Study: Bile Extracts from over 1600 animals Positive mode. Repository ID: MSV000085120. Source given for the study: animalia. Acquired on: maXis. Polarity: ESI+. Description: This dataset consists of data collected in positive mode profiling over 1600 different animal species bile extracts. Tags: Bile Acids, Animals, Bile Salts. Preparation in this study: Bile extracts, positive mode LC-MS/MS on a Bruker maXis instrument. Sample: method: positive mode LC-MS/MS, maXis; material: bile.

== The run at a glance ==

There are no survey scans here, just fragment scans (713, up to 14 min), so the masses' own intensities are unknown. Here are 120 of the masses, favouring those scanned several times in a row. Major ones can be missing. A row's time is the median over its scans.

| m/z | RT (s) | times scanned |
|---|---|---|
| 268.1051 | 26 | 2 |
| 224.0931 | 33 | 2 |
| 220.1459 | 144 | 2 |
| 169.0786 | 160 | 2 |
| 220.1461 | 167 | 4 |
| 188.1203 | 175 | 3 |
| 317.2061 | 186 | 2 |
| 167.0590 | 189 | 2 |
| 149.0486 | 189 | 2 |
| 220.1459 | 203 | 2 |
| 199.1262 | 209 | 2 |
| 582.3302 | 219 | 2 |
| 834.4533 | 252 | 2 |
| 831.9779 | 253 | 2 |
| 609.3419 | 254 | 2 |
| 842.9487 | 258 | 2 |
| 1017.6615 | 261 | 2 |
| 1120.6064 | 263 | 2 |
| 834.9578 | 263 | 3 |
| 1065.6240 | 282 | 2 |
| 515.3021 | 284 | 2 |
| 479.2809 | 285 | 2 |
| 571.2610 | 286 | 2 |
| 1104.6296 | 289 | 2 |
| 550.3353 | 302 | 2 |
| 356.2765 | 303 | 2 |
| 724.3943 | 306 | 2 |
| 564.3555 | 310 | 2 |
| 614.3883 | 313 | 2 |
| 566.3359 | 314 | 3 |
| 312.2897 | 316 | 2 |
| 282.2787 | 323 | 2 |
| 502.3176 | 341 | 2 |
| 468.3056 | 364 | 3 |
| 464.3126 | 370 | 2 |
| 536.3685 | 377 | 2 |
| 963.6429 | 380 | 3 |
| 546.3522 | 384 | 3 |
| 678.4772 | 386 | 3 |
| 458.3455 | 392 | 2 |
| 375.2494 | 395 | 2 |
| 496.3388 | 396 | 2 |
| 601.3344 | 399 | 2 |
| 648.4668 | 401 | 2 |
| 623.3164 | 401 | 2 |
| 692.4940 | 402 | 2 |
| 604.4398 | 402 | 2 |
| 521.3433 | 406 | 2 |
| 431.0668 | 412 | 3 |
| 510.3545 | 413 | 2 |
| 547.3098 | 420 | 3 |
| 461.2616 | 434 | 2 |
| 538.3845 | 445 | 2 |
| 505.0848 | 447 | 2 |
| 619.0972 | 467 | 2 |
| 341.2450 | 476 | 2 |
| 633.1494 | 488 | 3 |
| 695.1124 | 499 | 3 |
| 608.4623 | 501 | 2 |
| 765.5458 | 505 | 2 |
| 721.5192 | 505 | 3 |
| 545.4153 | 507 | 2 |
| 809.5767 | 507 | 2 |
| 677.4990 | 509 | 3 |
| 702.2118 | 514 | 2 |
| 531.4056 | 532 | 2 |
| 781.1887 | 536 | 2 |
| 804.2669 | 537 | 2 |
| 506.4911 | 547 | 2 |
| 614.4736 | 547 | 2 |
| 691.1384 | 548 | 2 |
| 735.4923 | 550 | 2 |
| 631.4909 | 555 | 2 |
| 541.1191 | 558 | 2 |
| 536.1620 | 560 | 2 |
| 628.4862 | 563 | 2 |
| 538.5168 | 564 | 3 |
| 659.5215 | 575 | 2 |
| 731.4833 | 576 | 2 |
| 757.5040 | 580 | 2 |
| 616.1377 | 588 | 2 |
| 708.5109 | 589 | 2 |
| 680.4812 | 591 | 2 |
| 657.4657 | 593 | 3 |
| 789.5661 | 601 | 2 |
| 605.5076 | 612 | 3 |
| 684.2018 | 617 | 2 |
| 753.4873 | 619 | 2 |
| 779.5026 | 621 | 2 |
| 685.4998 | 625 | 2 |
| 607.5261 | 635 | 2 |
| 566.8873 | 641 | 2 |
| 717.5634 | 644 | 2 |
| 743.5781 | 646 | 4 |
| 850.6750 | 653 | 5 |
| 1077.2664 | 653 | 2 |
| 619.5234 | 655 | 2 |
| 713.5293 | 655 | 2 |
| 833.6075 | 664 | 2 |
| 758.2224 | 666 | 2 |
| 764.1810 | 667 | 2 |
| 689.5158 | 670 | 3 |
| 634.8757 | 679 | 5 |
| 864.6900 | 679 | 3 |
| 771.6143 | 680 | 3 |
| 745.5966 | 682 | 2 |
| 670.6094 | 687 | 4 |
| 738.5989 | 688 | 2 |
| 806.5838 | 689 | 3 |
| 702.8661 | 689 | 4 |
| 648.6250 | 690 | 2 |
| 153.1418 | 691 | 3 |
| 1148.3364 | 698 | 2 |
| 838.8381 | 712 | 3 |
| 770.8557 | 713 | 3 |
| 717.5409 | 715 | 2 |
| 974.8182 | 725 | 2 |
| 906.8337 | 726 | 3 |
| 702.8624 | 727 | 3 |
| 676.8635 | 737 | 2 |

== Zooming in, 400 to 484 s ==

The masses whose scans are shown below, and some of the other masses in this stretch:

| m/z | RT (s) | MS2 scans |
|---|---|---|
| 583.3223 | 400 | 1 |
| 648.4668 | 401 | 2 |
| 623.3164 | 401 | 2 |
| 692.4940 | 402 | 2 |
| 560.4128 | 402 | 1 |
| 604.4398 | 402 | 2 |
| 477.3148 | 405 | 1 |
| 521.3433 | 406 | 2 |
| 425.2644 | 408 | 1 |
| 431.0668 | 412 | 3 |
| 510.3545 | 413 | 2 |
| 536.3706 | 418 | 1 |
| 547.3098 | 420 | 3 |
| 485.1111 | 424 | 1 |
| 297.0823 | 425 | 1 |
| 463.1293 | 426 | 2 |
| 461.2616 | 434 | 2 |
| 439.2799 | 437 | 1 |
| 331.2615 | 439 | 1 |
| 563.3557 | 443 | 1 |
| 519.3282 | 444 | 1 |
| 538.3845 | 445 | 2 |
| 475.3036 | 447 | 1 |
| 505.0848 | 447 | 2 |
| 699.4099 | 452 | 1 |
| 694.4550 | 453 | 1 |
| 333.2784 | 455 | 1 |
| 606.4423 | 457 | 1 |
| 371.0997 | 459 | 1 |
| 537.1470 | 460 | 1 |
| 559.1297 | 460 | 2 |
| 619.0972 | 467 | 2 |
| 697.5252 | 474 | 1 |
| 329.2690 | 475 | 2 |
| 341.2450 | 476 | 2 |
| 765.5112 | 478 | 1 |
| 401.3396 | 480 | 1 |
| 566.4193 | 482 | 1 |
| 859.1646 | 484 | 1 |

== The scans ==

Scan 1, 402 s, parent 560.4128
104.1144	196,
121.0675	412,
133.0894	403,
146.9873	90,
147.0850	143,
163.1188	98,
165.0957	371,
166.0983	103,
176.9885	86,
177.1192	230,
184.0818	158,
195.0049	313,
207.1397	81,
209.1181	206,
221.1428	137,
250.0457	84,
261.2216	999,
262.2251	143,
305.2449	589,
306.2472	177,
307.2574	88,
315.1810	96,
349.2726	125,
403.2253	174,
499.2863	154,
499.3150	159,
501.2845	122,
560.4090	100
Tentative composition C30H58NO8+. This scan alone may not settle the call.

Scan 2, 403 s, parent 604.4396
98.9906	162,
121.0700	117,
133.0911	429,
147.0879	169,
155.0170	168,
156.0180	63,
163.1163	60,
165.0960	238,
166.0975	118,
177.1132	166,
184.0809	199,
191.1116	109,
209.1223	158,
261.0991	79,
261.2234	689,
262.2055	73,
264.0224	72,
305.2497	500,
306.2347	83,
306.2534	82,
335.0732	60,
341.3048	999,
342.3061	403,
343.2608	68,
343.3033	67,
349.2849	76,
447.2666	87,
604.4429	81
C32H62NO9+; most likely C32H58O9 as [M+NH4]+. No structure assigned. This scan alone may not settle the call. (p = 0.79).
Peak formulas, by exact mass: 184.0809: C5H14NO6+; 261.2234: C18H29O+; 305.2497: C20H33O2+; 341.3048: C21H41O3+; 604.4429: precursor

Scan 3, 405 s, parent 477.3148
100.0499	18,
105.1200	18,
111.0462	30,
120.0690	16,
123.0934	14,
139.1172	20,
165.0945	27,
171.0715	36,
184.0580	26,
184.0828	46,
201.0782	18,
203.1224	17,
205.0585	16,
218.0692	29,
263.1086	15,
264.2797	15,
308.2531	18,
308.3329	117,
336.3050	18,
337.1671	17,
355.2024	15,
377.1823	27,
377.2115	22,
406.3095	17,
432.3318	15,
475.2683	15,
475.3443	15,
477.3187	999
Tentative composition C26H46NaO6+. This scan alone may not settle the call.

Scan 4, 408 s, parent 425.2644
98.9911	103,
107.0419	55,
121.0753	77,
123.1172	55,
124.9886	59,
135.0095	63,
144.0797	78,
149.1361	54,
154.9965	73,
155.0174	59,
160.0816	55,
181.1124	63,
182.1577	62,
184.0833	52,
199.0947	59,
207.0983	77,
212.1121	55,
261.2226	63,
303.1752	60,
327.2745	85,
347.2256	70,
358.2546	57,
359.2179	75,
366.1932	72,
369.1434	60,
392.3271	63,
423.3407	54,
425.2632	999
The ion is C20H42O7P+. This scan alone may not settle the call.

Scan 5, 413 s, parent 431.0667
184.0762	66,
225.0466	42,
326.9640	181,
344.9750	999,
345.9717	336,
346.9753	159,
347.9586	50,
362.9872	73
Likely inorganic or metal-containing ion. (p = 0.80)

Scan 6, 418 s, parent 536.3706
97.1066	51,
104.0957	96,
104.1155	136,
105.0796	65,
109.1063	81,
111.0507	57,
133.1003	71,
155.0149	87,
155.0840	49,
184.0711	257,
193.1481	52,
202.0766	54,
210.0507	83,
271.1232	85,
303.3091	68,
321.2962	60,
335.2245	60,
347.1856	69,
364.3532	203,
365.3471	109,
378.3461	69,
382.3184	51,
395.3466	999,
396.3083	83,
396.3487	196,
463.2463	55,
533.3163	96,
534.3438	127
Tentative composition C27H55NO7P+. (p = 0.78). Class: Glycerophospholipids.
Peak formulas, by exact mass: 133.1003: C10H13+; 184.0711: C5H15NO4P+; 210.0507: C6H13NO5P+; 364.3532: C24H46NO+; 396.3083: C23H42NO4+

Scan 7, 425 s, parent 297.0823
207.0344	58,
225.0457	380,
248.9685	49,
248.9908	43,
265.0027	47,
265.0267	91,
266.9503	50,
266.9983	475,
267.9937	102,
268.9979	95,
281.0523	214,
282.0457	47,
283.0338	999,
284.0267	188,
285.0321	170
Likely siloxane background ion. (p = 0.72)

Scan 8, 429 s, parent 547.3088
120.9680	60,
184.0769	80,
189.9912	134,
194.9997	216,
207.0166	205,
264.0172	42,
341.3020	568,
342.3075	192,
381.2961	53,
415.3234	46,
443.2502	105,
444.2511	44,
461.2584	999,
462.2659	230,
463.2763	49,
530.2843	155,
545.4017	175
Losses from the precursor: NH3 to 530.2843. Formula candidates: C28H43N4O7+, score 0.21.

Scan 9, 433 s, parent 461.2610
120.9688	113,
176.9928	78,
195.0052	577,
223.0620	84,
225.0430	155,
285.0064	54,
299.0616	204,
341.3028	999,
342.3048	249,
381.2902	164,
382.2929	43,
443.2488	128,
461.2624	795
The ion is C21H43NaO7P+.

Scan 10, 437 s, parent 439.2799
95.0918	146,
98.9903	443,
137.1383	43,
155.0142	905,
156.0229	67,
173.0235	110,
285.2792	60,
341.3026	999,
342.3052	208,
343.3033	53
A weak lead: LPA 18:0, C21H43O7P, [M+H]+.

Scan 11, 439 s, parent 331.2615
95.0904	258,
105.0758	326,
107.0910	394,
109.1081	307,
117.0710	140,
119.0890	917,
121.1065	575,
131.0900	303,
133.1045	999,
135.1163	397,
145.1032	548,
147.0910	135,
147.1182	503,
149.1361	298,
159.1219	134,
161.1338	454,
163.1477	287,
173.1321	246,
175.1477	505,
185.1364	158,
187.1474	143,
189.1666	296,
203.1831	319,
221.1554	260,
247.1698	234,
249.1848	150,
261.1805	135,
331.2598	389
The ion is C22H35O2+. Much of the strong signal is not assigned to this ion.

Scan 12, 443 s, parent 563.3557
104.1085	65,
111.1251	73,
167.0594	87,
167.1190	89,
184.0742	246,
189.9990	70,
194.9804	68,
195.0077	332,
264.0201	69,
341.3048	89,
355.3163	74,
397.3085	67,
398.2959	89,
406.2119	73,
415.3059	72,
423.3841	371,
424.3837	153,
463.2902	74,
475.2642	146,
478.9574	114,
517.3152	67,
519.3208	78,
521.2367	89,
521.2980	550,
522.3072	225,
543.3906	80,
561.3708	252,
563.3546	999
Losses from the precursor: C2H6O to 517.3152. Small ions: 104.1085 C5H14NO+.

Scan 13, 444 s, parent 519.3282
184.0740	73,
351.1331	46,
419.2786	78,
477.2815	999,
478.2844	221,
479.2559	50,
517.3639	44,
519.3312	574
A weak lead: LPC 16:0, C24H50NO7P, [M+Na]+. The selected precursor is its M+1 isotope peak. (p = 0.55)

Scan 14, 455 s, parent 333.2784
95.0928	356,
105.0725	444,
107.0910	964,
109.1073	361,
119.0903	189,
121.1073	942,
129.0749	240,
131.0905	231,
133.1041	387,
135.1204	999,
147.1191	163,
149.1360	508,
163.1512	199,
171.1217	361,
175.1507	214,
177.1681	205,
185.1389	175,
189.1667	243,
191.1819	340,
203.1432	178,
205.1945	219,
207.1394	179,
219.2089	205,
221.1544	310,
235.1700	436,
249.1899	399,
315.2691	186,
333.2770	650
Tentative composition C22H37O2+. Much of the strong signal is not assigned to this ion.

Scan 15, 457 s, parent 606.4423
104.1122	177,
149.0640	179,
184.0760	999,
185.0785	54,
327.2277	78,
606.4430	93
Likely the lipid LPC 24:1 (C32H64NO7P, [M+H]+). Another ion of the same compound would help confirm this. (p = 0.73).
Peak formulas, by exact mass: 184.0760: C12H10NO+; 606.4430: precursor

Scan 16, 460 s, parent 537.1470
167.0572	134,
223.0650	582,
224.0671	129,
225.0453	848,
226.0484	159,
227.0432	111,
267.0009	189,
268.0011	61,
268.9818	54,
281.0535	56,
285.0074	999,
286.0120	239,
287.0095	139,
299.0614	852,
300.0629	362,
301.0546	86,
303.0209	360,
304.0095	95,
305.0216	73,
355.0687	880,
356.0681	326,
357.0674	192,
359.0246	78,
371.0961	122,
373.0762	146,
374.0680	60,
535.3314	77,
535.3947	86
Likely siloxane background ion. (p = 0.95)

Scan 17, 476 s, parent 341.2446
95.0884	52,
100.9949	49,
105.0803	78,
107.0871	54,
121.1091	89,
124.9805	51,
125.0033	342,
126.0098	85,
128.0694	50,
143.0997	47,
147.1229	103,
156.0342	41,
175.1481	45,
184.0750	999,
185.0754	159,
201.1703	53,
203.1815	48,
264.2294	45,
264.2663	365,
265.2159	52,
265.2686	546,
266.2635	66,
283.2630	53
Small ions: 147.1229 C5H15N4O+, 107.0871 C8H11+.

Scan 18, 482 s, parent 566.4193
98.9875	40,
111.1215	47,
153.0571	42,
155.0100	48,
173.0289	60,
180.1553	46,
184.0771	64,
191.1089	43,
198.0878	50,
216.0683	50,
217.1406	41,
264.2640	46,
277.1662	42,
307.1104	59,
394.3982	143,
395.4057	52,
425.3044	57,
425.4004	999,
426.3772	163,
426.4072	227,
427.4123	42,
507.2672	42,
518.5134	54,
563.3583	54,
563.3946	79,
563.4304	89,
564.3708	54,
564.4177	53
Tentative composition C29H61NO7P+. (p = 0.79). Class: Glycerophospholipids.
Peak formulas, by exact mass: 155.0100: C3H8O5P+; 184.0771: C12H10NO+; 198.0878: C6H17NO4P+; 217.1406: C11H21O4+; 425.3044: C21H46O6P+; 425.4004: C27H53O3+

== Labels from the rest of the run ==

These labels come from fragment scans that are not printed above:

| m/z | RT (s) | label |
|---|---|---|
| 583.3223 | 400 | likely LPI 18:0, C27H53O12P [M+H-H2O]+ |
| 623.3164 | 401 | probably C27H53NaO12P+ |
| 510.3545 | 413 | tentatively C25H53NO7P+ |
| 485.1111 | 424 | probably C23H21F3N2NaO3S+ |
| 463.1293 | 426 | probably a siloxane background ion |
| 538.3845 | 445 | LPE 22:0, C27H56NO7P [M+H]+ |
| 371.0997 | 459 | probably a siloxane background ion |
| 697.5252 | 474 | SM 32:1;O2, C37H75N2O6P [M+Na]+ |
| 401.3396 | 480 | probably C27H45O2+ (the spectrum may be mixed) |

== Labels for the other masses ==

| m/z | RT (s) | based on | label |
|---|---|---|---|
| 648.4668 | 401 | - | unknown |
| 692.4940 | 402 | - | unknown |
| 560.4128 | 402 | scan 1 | tentatively C30H58NO8+ |
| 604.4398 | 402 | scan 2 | probably C32H58O9 [M+NH4]+ |
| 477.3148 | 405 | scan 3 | tentatively C26H46NaO6+ |
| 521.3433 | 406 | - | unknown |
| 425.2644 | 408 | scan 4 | probably C20H42O7P+ |
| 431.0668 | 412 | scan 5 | probably an inorganic or metal-containing ion |
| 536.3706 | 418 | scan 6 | tentatively C27H55NO7P+ |
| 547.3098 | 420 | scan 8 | unknown |
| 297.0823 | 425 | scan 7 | probably a siloxane background ion |
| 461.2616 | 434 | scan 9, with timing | probably [M+Na]+ of the molecule that gives 439.2799 (tentatively LPA 18:0) |
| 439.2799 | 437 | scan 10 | tentatively LPA 18:0, C21H43O7P [M+H]+ |
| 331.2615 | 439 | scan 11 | probably C22H35O2+ (the spectrum may be mixed) |
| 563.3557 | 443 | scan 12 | unknown |
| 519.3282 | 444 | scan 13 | perhaps an isotope peak of C24H50NNaO7P+ |
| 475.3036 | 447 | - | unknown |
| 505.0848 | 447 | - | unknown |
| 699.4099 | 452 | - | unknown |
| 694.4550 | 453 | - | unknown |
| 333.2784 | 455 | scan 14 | tentatively C22H37O2+ (the spectrum may be mixed) |
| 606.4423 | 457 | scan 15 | likely LPC 24:1, C32H64NO7P [M+H]+ |
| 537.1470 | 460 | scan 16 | probably a siloxane background ion |
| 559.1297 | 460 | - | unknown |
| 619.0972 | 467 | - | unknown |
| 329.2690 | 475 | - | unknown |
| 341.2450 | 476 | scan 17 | unknown |
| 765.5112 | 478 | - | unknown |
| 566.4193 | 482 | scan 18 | tentatively C29H61NO7P+ |
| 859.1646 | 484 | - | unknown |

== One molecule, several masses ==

- At 437 s, 2 masses probably come from one molecule, tentatively LPA 18:0 (C21H43O7P): 439.2799 [M+H]+ and 461.2616 [M+Na]+.